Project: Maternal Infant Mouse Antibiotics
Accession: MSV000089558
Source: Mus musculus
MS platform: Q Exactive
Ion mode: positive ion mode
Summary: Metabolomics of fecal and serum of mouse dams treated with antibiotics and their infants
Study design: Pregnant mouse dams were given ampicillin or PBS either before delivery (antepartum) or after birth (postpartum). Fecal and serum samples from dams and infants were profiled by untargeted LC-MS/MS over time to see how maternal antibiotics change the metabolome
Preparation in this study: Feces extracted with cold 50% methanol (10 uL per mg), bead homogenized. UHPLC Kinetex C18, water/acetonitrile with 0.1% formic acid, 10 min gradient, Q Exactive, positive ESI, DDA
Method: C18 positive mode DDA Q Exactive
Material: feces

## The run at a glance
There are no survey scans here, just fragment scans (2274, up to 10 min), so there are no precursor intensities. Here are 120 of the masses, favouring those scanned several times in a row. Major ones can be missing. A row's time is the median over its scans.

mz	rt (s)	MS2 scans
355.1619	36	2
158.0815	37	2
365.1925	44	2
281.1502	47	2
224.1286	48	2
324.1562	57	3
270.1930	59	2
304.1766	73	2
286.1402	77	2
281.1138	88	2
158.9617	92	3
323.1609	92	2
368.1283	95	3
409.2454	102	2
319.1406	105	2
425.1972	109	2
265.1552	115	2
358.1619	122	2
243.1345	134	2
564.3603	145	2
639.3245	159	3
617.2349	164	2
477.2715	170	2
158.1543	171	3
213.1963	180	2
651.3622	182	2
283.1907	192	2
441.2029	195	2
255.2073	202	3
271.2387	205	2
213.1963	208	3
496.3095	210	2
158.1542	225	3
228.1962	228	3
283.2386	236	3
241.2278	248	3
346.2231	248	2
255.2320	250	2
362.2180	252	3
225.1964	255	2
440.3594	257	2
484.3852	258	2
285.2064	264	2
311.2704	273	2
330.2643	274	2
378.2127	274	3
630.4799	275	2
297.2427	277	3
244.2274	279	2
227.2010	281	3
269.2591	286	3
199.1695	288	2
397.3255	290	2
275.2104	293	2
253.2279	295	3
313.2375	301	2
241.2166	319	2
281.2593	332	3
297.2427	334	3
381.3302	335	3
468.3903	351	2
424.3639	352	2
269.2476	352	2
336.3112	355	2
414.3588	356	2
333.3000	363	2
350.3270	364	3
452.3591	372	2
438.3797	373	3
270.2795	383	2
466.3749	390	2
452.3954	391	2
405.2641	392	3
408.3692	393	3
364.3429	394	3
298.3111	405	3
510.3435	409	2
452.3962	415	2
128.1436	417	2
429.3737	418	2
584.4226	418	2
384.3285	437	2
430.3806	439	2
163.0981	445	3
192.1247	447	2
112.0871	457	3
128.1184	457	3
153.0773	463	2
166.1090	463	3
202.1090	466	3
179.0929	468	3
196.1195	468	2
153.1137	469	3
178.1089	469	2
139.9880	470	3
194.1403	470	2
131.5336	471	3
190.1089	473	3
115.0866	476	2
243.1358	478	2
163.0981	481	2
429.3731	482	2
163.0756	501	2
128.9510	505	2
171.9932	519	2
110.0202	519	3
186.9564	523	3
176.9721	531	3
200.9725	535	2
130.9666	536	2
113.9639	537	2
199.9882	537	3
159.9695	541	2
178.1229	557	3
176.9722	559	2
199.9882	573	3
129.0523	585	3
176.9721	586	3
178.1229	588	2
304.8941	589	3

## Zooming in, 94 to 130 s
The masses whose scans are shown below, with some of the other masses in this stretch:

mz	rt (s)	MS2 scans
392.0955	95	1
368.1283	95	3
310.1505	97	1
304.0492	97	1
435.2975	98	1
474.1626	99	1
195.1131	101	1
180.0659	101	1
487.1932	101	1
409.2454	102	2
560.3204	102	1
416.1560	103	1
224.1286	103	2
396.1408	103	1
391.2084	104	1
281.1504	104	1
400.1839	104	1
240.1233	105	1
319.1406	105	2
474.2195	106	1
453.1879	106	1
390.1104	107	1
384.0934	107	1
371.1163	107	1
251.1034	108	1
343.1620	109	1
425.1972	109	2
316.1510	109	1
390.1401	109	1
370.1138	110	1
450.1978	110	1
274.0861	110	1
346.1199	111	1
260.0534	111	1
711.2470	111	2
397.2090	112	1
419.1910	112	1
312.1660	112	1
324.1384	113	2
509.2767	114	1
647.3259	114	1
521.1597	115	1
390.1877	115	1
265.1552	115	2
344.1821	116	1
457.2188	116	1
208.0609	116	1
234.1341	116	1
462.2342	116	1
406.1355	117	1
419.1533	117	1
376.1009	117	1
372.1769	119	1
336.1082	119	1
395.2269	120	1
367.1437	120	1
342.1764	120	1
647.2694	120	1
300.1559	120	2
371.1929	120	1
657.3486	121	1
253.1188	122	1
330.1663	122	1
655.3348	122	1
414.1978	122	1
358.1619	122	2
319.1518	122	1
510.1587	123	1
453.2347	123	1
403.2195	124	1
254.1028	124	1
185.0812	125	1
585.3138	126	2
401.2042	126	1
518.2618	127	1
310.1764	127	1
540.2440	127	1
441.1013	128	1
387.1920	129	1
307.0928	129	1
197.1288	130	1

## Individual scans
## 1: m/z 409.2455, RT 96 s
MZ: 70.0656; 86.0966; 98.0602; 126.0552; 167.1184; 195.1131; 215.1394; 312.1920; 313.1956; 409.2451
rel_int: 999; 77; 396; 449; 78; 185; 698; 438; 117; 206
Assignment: Ion C20H33N4O5+, likely [M+H]+ of C20H32N4O5; structure open. Estimated probability 1.00. Likely class: Polypeptides.
Fragment ions:
- 70.0656: C4H8N+
- 86.0966: C5H12N+
- 98.0602: C5H8NO+
- 126.0552: C6H8NO2+
- 167.1184: C9H15N2O+
- 195.1131: C10H15N2O2+
- 215.1394: C10H19N2O3+
- 312.1920: C15H26N3O4+
- 409.2451: C20H33N4O5+ precursor
Structure candidates for C20H32N4O5 [M+H]+, most likely first:
- CC(C)C(NC(=O)C1CCCN1C(=O)C1CCCN1C(=O)C1CCCN1)C(=O)O (in silico) (0.22)
- none of these (0.78)

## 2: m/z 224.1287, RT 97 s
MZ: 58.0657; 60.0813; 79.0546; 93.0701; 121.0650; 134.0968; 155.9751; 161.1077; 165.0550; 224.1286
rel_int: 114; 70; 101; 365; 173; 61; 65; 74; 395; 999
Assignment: Ion formula C12H18NO3+; adduct and structure open. Estimated probability 1.00.
Fragment ions:
- 58.0657: C3H8N+
- 60.0813: C3H10N+
- 79.0546: C6H7+
- 93.0701: C7H9+
- 121.0650: C8H9O+
- 134.0968: C9H12N+
- 165.0550: C9H9O3+
- 224.1286: C12H18NO3+ precursor

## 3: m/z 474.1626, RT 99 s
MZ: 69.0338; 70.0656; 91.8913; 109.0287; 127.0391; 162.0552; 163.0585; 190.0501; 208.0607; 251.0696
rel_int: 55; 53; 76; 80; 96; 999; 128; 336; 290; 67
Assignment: Tentative composition C20H28NO12+. Estimated probability 0.66.
Fragment ions:
- 69.0338: C4H5O+
- 70.0656: C4H8N+
- 109.0287: C6H5O2+
- 127.0391: C6H7O3+
- 162.0552: C9H8NO2+
- 190.0501: C10H8NO3+
- 208.0607: C10H10NO4+

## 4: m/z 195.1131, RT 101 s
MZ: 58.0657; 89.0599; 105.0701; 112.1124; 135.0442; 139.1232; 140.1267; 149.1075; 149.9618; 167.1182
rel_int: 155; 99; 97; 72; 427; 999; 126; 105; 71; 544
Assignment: [M+H]+ of C10H14N2O2; a weak lead is O=C1C2CCCN2C(=O)C2CCCN12 or something close to it. Estimated probability 0.54.
Fragment ions:
- 58.0657: C3H8N+
- 105.0701: C8H9+
- 112.1124: C7H14N+
- 135.0442: C8H7O2+
- 139.1232: C8H15N2+
- 149.1075: C9H13N2+
- 167.1182: C9H15N2O+

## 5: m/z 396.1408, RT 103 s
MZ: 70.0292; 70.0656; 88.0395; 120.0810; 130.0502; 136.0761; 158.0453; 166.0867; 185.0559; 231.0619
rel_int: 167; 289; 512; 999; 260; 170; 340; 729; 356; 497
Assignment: Ion C17H22N3O8+, likely [M+H]+ of C17H21N3O8; structure open. Estimated probability 0.91.
Fragment ions:
- 70.0292: C3H4NO+
- 70.0656: C4H8N+
- 88.0395: C3H6NO2+
- 120.0810: C8H10N+
- 130.0502: C5H8NO3+
- 136.0761: C8H10NO+
- 158.0453: C6H8NO4+
- 166.0867: C9H12NO2+
- 185.0559: C7H9N2O4+
- 231.0619: C8H11N2O6+
Structure candidates for C17H21N3O8 [M+H]+, most likely first:
- NC(CC(=O)NC(CC(=O)O)C(=O)NC(Cc1ccccc1)C(=O)O)C(=O)O (0.20)
- Asp-Asp-Phe, NC(CC(=O)O)C(=O)NC(CC(=O)O)C(=O)NC(Cc1ccccc1)C(=O)O (0.16)
- none of these (0.64)

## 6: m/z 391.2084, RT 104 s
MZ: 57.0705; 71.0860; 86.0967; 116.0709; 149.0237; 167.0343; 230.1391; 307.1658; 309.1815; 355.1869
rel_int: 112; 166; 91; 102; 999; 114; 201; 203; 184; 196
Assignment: Tentative composition C17H31N2O8+. Another ion of the same compound would help confirm this. Estimated probability 0.58.
Fragment ions:
- 57.0705: C4H9+
- 71.0860: C5H11+
- 86.0967: C5H12N+
- 116.0709: C5H10NO2+
- 149.0237: C8H5O3+
- 167.0343: C8H7O4+
- 230.1391: C11H20NO4+
- 307.1658: C16H23N2O4+
- 309.1815: C16H25N2O4+
- 355.1869: C17H27N2O6+

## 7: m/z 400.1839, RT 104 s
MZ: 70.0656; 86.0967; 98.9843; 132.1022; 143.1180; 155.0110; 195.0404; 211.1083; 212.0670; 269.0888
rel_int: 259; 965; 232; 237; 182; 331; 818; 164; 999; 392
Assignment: Tentative composition C16H26N5O7+. Estimated probability 0.53.
Fragment ions:
- 70.0656: C4H8N+
- 86.0967: C5H12N+
- 132.1022: C6H14NO2+
- 143.1180: C7H15N2O+
- 195.0404: C8H7N2O4+
- 211.1083: C10H15N2O3+
- 212.0670: C8H10N3O4+
- 269.0888: C10H13N4O5+

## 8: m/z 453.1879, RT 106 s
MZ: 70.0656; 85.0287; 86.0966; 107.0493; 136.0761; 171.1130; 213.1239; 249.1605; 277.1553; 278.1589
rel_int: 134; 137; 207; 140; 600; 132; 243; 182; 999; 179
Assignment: Ion C21H29N2O9+, likely [M+H]+ of C21H28N2O9; structure open. Estimated probability 0.97. Likely class: Organooxygen compounds.
Fragment ions:
- 70.0656: C4H8N+
- 85.0287: C4H5O2+
- 86.0966: C5H12N+
- 107.0493: C7H7O+
- 136.0761: C8H10NO+
- 171.1130: C8H15N2O2+
- 213.1239: C10H17N2O3+
- 249.1605: C14H21N2O2+
- 277.1553: C15H21N2O3+
Structure candidates for C21H28N2O9 [M+H]+, most likely first:
- CC(C)CC1NC(=O)C(Cc2ccc(OC3OC(C(=O)O)C(O)C(O)C3O)cc2)NC1=O (in silico) (0.16)
- CCC(C)C1NC(=O)C(Cc2ccc(OC3OC(C(=O)O)C(O)C(O)C3O)cc2)NC1=O (in silico) (0.05)
- none of these (0.79)

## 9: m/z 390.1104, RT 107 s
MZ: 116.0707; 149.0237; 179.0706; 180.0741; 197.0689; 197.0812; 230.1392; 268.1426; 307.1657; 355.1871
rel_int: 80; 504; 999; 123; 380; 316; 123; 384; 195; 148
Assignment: [M+Na]+ of C16H21N3O5S; a weak lead is CC1(C)SC(C(NC(=O)C(N)c2ccccc2)C(=O)O)NC1C(=O)O or something close to it. Estimated probability 0.60.
Fragment ions:
- 116.0707: C5H10NO2+
- 149.0237: C8H5O3+
- 179.0706: C10H11O3+
- 197.0689: C10H10N2NaO+
- 197.0812: C10H13O4+
- 268.1426: C14H19N3NaO+

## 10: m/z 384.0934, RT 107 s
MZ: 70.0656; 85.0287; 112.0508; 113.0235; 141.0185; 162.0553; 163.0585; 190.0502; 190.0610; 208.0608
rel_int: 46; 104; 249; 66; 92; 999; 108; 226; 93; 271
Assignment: Ion C16H18NO10+, likely [M+H]+ of C16H17NO10; structure open. Estimated probability 0.97.
Fragment ions:
- 70.0656: C4H8N+
- 85.0287: C4H5O2+
- 113.0235: C5H5O3+
- 141.0185: C6H5O4+
- 162.0553: C9H8NO2+
- 190.0502: C10H8NO3+
- 208.0608: C10H10NO4+

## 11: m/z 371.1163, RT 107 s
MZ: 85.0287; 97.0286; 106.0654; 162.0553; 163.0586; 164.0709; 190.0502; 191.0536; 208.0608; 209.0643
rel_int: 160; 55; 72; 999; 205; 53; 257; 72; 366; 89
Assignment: Ion C16H20NO9+, likely [M+H]+ of C16H19NO9; structure open. What was isolated is the M+1 isotope of that ion. Estimated probability 0.93.

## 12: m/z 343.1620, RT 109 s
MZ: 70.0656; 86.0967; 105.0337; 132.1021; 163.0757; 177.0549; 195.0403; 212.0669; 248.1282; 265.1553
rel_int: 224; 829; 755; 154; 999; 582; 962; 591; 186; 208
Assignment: Ion C14H23N4O6+, likely [M+H]+ of C14H22N4O6; structure open. Estimated probability 0.95.
Fragment ions:
- 70.0656: C4H8N+
- 86.0967: C5H12N+
- 105.0337: C7H5O+
- 132.1021: C6H14NO2+
- 163.0757: C10H11O2+
- 177.0549: C10H9O3+
- 195.0403: C8H7N2O4+
- 212.0669: C8H10N3O4+
- 248.1282: C12H16N4O2+•

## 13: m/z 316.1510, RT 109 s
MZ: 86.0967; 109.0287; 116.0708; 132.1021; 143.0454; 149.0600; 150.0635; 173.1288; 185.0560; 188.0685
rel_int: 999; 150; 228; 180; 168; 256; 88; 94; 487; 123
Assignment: Tentative composition C13H22N3O6+. Estimated probability 0.70.
Fragment ions:
- 86.0967: C5H12N+
- 109.0287: C6H5O2+
- 116.0708: C5H10NO2+
- 132.1021: C6H14NO2+
- 143.0454: C5H7N2O3+
- 149.0600: C9H9O2+
- 173.1288: C8H17N2O2+
- 185.0560: C7H9N2O4+

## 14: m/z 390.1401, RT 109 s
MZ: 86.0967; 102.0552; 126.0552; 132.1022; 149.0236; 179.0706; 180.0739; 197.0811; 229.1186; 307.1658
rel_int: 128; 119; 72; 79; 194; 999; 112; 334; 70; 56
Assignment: Ion C16H24NO10+, likely [M+NH4]+ of C16H20O10; structure open. Estimated probability 0.98.
Fragment ions:
- 149.0236: C8H5O3+
- 179.0706: C10H11O3+
- 197.0811: C10H13O4+

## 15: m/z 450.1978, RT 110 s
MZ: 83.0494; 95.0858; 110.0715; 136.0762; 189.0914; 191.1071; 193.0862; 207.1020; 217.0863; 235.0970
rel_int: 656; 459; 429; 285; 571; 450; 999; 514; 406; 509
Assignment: Tentative composition C19H32NO11+. Estimated probability 0.83.
Fragment ions:
- 83.0494: C5H7O+
- 95.0858: C7H11+
- 189.0914: C12H13O2+
- 191.1071: C12H15O2+
- 193.0862: C11H13O3+
- 207.1020: C12H15O3+
- 217.0863: C13H13O3+
- 235.0970: C13H15O4+

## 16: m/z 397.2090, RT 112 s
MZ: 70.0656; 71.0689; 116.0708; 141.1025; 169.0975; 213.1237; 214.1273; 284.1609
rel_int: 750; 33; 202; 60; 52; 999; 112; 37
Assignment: Ion C18H29N4O6+, likely [M+H]+ of C18H28N4O6; structure open. Estimated probability 1.00.
Fragment ions:
- 70.0656: C4H8N+
- 116.0708: C5H10NO2+
- 141.1025: C7H13N2O+
- 169.0975: C8H13N2O2+
- 213.1237: C10H17N2O3+
Structure candidates for C18H28N4O6 [M+H]+, most likely first:
- CC(=O)NC(C)C(=O)NC(C)C(=O)N1CCCC1C(=O)N1CCCC1C(=O)O (in silico) (0.13)
- none of these (0.87)

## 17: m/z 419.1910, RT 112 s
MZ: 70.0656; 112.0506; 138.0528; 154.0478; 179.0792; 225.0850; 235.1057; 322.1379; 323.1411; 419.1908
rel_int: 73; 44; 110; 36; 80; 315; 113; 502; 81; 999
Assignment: Elutes with scan 16, and the two masses fit one molecule, C18H28N4O6, as [M+H]+ there and [M+Na]+ here. So this ion is probably C18H28N4NaO6+.
Fragment ions:
- 70.0656: C4H8N+
- 112.0506: C4H6N3O+
- 138.0528: C5H9NNaO2+
- 154.0478: C5H9NNaO3+
- 179.0792: C7H12N2NaO2+
- 225.0850: C8H14N2NaO4+
- 235.1057: C10H16N2NaO3+
- 322.1379: C13H21N3NaO5+
- 419.1908: C18H28N4NaO6+ precursor

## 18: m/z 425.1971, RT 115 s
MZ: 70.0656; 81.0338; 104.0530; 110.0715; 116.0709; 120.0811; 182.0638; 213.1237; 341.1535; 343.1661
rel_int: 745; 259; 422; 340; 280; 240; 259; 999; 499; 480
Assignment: Fragments with one fitting formula: 120.0811 C8H10N+, 116.0709 C5H10NO2+, 110.0715 C5H8N3+, 81.0338 C5H5O+, 70.0656 C4H8N+. Candidate ion formulas, none certain: C18H29N6O4S+, score 0.37. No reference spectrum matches.

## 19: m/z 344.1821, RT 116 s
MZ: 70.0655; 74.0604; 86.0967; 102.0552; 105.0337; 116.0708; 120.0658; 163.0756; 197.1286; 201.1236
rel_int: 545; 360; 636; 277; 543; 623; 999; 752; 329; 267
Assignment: Ion C15H26N3O6+, likely [M+H]+ of C15H25N3O6; structure open. Estimated probability 0.89. Likely class: Carboxylic acids and derivatives. This scan alone may not settle the call.
Fragment ions:
- 70.0655: C4H8N+
- 74.0604: C3H8NO+
- 86.0967: C5H12N+
- 102.0552: C4H8NO2+
- 105.0337: C7H5O+
- 116.0708: C5H10NO2+
- 120.0658: C4H10NO3+
- 163.0756: C10H11O2+
- 197.1286: C10H17N2O2+
- 201.1236: C9H17N2O3+
Structure candidates for C15H25N3O6 [M+H]+, most likely first:
- Glu-Val-Pro, CC(C)C(NC(=O)C(N)CCC(=O)O)C(=O)N1CCCC1C(=O)O (0.11)
- none of these (0.89)

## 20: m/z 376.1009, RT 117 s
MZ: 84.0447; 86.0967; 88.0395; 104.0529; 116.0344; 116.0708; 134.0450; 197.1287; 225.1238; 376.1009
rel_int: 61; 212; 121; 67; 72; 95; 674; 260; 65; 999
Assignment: Ion C16H19NNaO8+, likely [M+Na]+ of C16H19NO8; structure open. Another ion of the same compound would help confirm this. Estimated probability 0.86.
Fragment ions:
- 84.0447: C4H6NO+
- 86.0967: C5H12N+
- 88.0395: C3H6NO2+
- 116.0344: C4H6NO3+
- 116.0708: C5H10NO2+
- 134.0450: C4H8NO4+
- 376.1009: C16H19NNaO8+ precursor

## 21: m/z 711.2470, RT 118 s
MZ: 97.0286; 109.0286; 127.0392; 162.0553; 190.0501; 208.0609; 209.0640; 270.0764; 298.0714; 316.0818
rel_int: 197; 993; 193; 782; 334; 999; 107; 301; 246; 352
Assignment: Ion C28H43N2O19+, likely [M+NH4]+ of C28H39NO19; structure open. Estimated probability 0.81.
Fragment ions:
- 97.0286: C5H5O2+
- 109.0286: C6H5O2+
- 127.0392: C6H7O3+
- 162.0553: C9H8NO2+
- 190.0501: C10H8NO3+
- 208.0609: C10H10NO4+
- 270.0764: C15H12NO4+
- 298.0714: C16H12NO5+
- 316.0818: C16H14NO6+

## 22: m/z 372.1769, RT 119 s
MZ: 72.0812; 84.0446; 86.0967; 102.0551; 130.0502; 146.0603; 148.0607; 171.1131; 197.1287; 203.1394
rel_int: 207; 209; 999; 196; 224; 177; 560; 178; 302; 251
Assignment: Ion C16H26N3O7+, likely [M+H]+ of C16H25N3O7; structure open. Estimated probability 0.76.
Fragment ions:
- 72.0812: C4H10N+
- 84.0446: C4H6NO+
- 86.0967: C5H12N+
- 102.0551: C4H8NO2+
- 130.0502: C5H8NO3+
- 146.0603: C9H8NO+
- 148.0607: C5H10NO4+
- 171.1131: C8H15N2O2+
- 197.1287: C10H17N2O2+
- 203.1394: C9H19N2O3+

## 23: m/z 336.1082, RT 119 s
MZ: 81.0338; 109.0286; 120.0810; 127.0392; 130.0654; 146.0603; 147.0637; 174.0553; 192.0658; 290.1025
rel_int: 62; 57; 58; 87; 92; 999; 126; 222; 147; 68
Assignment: Ion formula C16H18NO7+; adduct and structure open. Estimated probability 1.00.
Fragment ions:
- 81.0338: C5H5O+
- 109.0286: C6H5O2+
- 120.0810: C8H10N+
- 127.0392: C6H7O3+
- 130.0654: C9H8N+
- 146.0603: C9H8NO+
- 174.0553: C10H8NO2+
- 192.0658: C10H10NO3+
- 290.1025: C15H16NO5+
Structure candidates for C16H19NO8 [M+H-H2O]+, most likely first:
- 2-oxindole-3-acetyl-glucose, O=C(CC1C(=O)Nc2ccccc21)OC1OC(CO)C(O)C(O)C1O (0.08)
- O=C(CC1C(=O)Nc2ccccc21)OCC1OC(O)C(O)C(O)C1O (in silico) (0.05)
- none of these (0.87)

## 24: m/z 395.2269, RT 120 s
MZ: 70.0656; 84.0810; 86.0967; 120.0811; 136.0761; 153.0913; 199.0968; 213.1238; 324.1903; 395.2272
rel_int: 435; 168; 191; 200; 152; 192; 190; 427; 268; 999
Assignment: Fragments with one fitting formula: 153.0913 C9H13O2+, 136.0761 C8H10NO+, 120.0811 C8H10N+, 86.0967 C5H12N+, 84.0810 C5H10N+, 70.0656 C4H8N+. Formula: undetermined. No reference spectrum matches.

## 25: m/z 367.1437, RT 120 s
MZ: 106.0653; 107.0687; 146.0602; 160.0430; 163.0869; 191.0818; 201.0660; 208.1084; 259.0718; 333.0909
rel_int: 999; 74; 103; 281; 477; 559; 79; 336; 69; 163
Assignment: Ion C16H23N4O4S+, likely [M+H]+ of C16H22N4O4S; structure open. Estimated probability 0.96.
Fragment ions:
- 106.0653: C7H8N+
- 146.0602: C9H8NO+
- 160.0430: C6H10NO2S+
- 163.0869: C9H11N2O+
- 191.0818: C10H11N2O2+
- 208.1084: C10H14N3O2+
- 259.0718: C13H11N2O4+

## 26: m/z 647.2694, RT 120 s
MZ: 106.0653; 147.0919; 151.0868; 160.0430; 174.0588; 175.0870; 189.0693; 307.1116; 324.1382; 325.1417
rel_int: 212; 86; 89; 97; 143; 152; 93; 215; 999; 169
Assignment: Tentative composition C30H43N6O6S2+. This scan alone may not settle the call. Estimated probability 0.75.
Fragment ions:
- 106.0653: C7H8N+
- 147.0919: C9H11N2+
- 151.0868: C8H11N2O+
- 160.0430: C6H10NO2S+
- 174.0588: C7H12NO2S+
- 175.0870: C10H11N2O+

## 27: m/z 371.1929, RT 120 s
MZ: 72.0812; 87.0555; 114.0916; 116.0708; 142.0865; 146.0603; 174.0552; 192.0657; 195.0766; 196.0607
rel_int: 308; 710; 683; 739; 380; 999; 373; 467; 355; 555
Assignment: Ion C16H27N4O6+, likely [M+H]+ of C16H26N4O6; structure open. Estimated probability 1.00.
Fragment ions:
- 72.0812: C4H10N+
- 87.0555: C3H7N2O+
- 114.0916: C6H12NO+
- 116.0708: C5H10NO2+
- 142.0865: C7H12NO2+
- 146.0603: C9H8NO+
- 174.0552: C10H8NO2+
- 192.0657: C10H10NO3+
- 195.0766: C9H11N2O3+
- 196.0607: C9H10NO4+

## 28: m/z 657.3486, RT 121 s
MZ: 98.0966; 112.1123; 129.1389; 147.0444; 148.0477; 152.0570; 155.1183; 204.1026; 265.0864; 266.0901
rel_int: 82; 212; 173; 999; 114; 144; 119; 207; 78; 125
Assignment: Tentative composition C34H49N4O9+. Estimated probability 0.74.
Fragment ions:
- 98.0966: C6H12N+
- 112.1123: C7H14N+
- 129.1389: C7H17N2+
- 147.0444: C9H7O2+
- 155.1183: C8H15N2O+
- 204.1026: C12H14NO2+
- 265.0864: C17H13O3+
- 266.0901: C12H14N2O5+•
Structure candidates for C34H48N4O9 [M+H]+, most likely first:
- O=C1CC(c2ccc(O)cc2)NCCCNCCCCN(C(=O)C=Cc2ccc(OC3OC(CO)C(O)C(O)C3O)cc2)CCCN1 (in silico) (0.11)
- O=C1CC(c2ccc(OC3OC(CO)C(O)C(O)C3O)cc2)NCCCNCCCCN(C(=O)C=Cc2ccc(O)cc2)CCCN1 (in silico) (0.03)
- none of these (0.86)

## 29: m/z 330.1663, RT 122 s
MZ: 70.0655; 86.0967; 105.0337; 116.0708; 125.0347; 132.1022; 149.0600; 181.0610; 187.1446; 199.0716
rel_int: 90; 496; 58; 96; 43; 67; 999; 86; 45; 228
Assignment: Tentative composition C14H24N3O6+. Estimated probability 0.88.
Fragment ions:
- 70.0655: C4H8N+
- 86.0967: C5H12N+
- 105.0337: C7H5O+
- 116.0708: C5H10NO2+
- 125.0347: C5H5N2O2+
- 132.1022: C6H14NO2+
- 149.0600: C9H9O2+
- 181.0610: C8H9N2O3+
- 187.1446: C9H19N2O2+
- 199.0716: C8H11N2O4+

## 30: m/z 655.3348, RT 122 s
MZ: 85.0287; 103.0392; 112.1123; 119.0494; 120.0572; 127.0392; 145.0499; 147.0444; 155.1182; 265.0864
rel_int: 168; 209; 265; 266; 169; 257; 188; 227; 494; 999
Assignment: Tentative composition C34H47N4O9+. This scan alone may not settle the call. Estimated probability 0.76.
Fragment ions:
- 85.0287: C4H5O2+
- 103.0392: C4H7O3+
- 112.1123: C7H14N+
- 119.0494: C8H7O+
- 120.0572: C8H8O+•
- 127.0392: C6H7O3+
- 145.0499: C6H9O4+
- 147.0444: C9H7O2+
- 155.1182: C8H15N2O+
- 265.0864: C17H13O3+

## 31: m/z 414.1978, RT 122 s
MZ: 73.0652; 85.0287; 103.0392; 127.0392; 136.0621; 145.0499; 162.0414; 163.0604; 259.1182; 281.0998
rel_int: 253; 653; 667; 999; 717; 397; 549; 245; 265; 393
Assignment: Ion C16H32NO11+, likely [M+NH4]+ of C16H28O11; structure open. Estimated probability 0.95.
Fragment ions:
- 73.0652: C4H9O+
- 85.0287: C4H5O2+
- 103.0392: C4H7O3+
- 127.0392: C6H7O3+
- 145.0499: C6H9O4+
- 163.0604: C6H11O5+

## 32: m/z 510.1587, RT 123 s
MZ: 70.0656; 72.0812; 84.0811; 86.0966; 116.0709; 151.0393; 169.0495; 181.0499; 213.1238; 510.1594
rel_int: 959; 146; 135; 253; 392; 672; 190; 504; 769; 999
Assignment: Fragments with one fitting formula: 116.0709 C5H10NO2+, 86.0966 C5H12N+, 84.0811 C5H10N+, 72.0812 C4H10N+, 70.0656 C4H8N+. Formula: undetermined. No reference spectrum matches.

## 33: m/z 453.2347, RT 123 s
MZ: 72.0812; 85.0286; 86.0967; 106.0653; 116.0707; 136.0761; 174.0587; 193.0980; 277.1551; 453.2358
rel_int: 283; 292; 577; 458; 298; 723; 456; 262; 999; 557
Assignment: Ion C21H33N4O7+, likely [M+H]+ of C21H32N4O7; structure open. Estimated probability 0.94.
Fragment ions:
- 72.0812: C4H10N+
- 85.0286: C4H5O2+
- 86.0967: C5H12N+
- 106.0653: C7H8N+
- 116.0707: C5H10NO2+
- 136.0761: C8H10NO+
- 193.0980: C10H13N2O2+
- 277.1551: C15H21N2O3+
- 453.2358: C21H33N4O7+ precursor

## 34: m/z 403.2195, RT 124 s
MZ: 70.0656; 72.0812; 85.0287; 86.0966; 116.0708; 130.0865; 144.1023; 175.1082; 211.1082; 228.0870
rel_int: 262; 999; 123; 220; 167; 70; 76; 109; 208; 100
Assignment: Candidate ion formulas, none certain: C17H31N4O7+, score 0.61. If right, neutral C17H30N4O7, [M+H]+. Under C17H31N4O7+: peaks explained: 228.0870 C10H14NO5+, 211.1082 C10H15N2O3+, 175.1082 C7H15N2O3+, 144.1023 C7H14NO2+, 130.0865 C6H12NO2+, 116.0708 C5H10NO2+, 86.0966 C5H12N+, 85.0287 C4H5O2+, 72.0812 C4H10N+, 70.0656 C4H8N+. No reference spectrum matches.

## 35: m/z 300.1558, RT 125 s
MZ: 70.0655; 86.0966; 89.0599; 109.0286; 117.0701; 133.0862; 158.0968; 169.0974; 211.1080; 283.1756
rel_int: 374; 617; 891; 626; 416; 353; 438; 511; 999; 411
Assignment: Ion C13H22N3O5+, likely [M+H]+ of C13H21N3O5; structure open. This scan alone may not settle the call. Estimated probability 0.78.
Fragment ions:
- 70.0655: C4H8N+
- 86.0966: C5H12N+
- 89.0599: C4H9O2+
- 109.0286: C6H5O2+
- 117.0701: C9H9+
- 133.0862: C6H13O3+
- 158.0968: C11H12N+
- 169.0974: C8H13N2O2+
- 211.1080: C10H15N2O3+

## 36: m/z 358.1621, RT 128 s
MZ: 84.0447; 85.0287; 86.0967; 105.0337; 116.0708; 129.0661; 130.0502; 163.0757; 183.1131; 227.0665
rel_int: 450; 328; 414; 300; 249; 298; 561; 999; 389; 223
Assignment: Tentative composition C15H24N3O7+. This scan alone may not settle the call. Estimated probability 0.53.
Fragment ions:
- 84.0447: C4H6NO+
- 85.0287: C4H5O2+
- 86.0967: C5H12N+
- 105.0337: C7H5O+
- 116.0708: C5H10NO2+
- 129.0661: C5H9N2O2+
- 130.0502: C5H8NO3+
- 163.0757: C10H11O2+
- 183.1131: C9H15N2O2+
- 227.0665: C9H11N2O5+

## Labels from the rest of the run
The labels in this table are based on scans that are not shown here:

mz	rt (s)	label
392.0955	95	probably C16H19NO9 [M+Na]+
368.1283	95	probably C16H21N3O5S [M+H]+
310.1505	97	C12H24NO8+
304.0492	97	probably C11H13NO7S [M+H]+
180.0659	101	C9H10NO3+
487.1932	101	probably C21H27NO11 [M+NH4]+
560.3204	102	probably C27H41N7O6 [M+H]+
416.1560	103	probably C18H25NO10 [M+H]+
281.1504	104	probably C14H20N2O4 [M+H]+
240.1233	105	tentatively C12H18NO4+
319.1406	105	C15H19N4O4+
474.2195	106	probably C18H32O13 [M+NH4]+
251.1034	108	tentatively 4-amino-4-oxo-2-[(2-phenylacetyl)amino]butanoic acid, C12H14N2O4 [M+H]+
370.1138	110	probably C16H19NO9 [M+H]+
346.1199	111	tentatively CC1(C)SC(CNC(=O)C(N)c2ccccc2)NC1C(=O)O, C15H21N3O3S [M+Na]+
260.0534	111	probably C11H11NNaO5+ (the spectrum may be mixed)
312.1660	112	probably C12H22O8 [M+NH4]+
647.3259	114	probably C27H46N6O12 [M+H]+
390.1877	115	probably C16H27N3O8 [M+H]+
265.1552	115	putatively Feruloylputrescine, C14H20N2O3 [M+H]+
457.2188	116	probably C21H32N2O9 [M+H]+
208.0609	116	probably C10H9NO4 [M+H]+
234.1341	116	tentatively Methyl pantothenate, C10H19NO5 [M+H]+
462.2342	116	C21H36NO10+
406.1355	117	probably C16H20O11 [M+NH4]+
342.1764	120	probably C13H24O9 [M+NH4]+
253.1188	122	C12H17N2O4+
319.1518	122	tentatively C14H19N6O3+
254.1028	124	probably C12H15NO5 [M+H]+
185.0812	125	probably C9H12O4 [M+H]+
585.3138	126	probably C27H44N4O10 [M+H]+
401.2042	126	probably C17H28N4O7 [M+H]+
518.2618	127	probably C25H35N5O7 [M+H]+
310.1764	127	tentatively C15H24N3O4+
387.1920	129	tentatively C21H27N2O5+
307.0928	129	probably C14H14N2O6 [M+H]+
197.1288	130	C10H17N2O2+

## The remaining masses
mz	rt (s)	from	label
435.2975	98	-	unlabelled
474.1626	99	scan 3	tentatively C20H28NO12+
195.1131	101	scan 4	tentatively O=C1C2CCCN2C(=O)C2CCCN12 or an isomer, C10H14N2O2 [M+H]+
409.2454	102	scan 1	probably C20H32N4O5 [M+H]+
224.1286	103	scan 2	C12H18NO3+
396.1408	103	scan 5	probably C17H21N3O8 [M+H]+
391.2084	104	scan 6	tentatively C17H31N2O8+
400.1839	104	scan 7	tentatively C16H26N5O7+
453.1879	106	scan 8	probably C21H28N2O9 [M+H]+
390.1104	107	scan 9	tentatively CC1(C)SC(C(NC(=O)C(N)c2ccccc2)C(=O)O)NC1C(=O)O or an isomer, C16H21N3O5S [M+Na]+
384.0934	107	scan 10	probably C16H17NO10 [M+H]+
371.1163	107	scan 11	perhaps an isotope peak of C16H20NO9+
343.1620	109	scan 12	probably C14H22N4O6 [M+H]+
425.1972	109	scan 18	unlabelled
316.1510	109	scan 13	tentatively C13H22N3O6+
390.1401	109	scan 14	probably C16H20O10 [M+NH4]+
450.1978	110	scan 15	tentatively C19H32NO11+
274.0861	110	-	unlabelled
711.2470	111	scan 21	probably C28H39NO19 [M+NH4]+
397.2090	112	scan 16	probably C18H28N4O6 [M+H]+
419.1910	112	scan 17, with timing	probably [M+Na]+ of the molecule that gives 397.2090 (C18H28N4O6)
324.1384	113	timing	probably [M+H]+ of the molecule that gives 346.1199 (tentatively CC1(C)SC(CNC(=O)C(N)c2ccccc2)NC1C(=O)O)
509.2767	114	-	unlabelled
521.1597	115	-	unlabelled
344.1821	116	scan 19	probably C15H25N3O6 [M+H]+
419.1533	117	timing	probably [M+Na]+ of the molecule that gives 414.1978 (C16H28O11)
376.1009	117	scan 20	probably C16H19NO8 [M+Na]+
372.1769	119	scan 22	probably C16H25N3O7 [M+H]+
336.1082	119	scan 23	C16H18NO7+
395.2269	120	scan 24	unlabelled
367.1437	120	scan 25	probably C16H22N4O4S [M+H]+
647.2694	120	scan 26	tentatively C30H43N6O6S2+
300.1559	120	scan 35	probably C13H21N3O5 [M+H]+
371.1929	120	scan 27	probably C16H26N4O6 [M+H]+
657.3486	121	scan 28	tentatively C34H49N4O9+
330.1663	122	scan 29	tentatively C14H24N3O6+
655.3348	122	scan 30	tentatively C34H47N4O9+
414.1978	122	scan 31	probably C16H28O11 [M+NH4]+
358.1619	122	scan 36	tentatively C15H24N3O7+
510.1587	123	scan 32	unlabelled
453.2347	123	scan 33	probably C21H32N4O7 [M+H]+
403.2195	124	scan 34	unlabelled
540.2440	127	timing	probably [M+Na]+ of the molecule that gives 518.2618 (C25H35N5O7)
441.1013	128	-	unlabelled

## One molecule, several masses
- At 111 s, 2 masses probably come from one molecule, tentatively CC1(C)SC(CNC(=O)C(N)c2ccccc2)NC1C(=O)O (C15H21N3O3S): 346.1199 [M+Na]+ and 324.1384 [M+H]+.
- At 112 s, 2 masses probably come from one molecule, C18H28N4O6: 397.2090 [M+H]+ and 419.1910 [M+Na]+.
- At 122 s, 2 masses probably come from one molecule, C16H28O11: 414.1978 [M+NH4]+ and 419.1533 [M+Na]+.
- At 127 s, 2 masses probably come from one molecule, C25H35N5O7: 518.2618 [M+H]+ and 540.2440 [M+Na]+.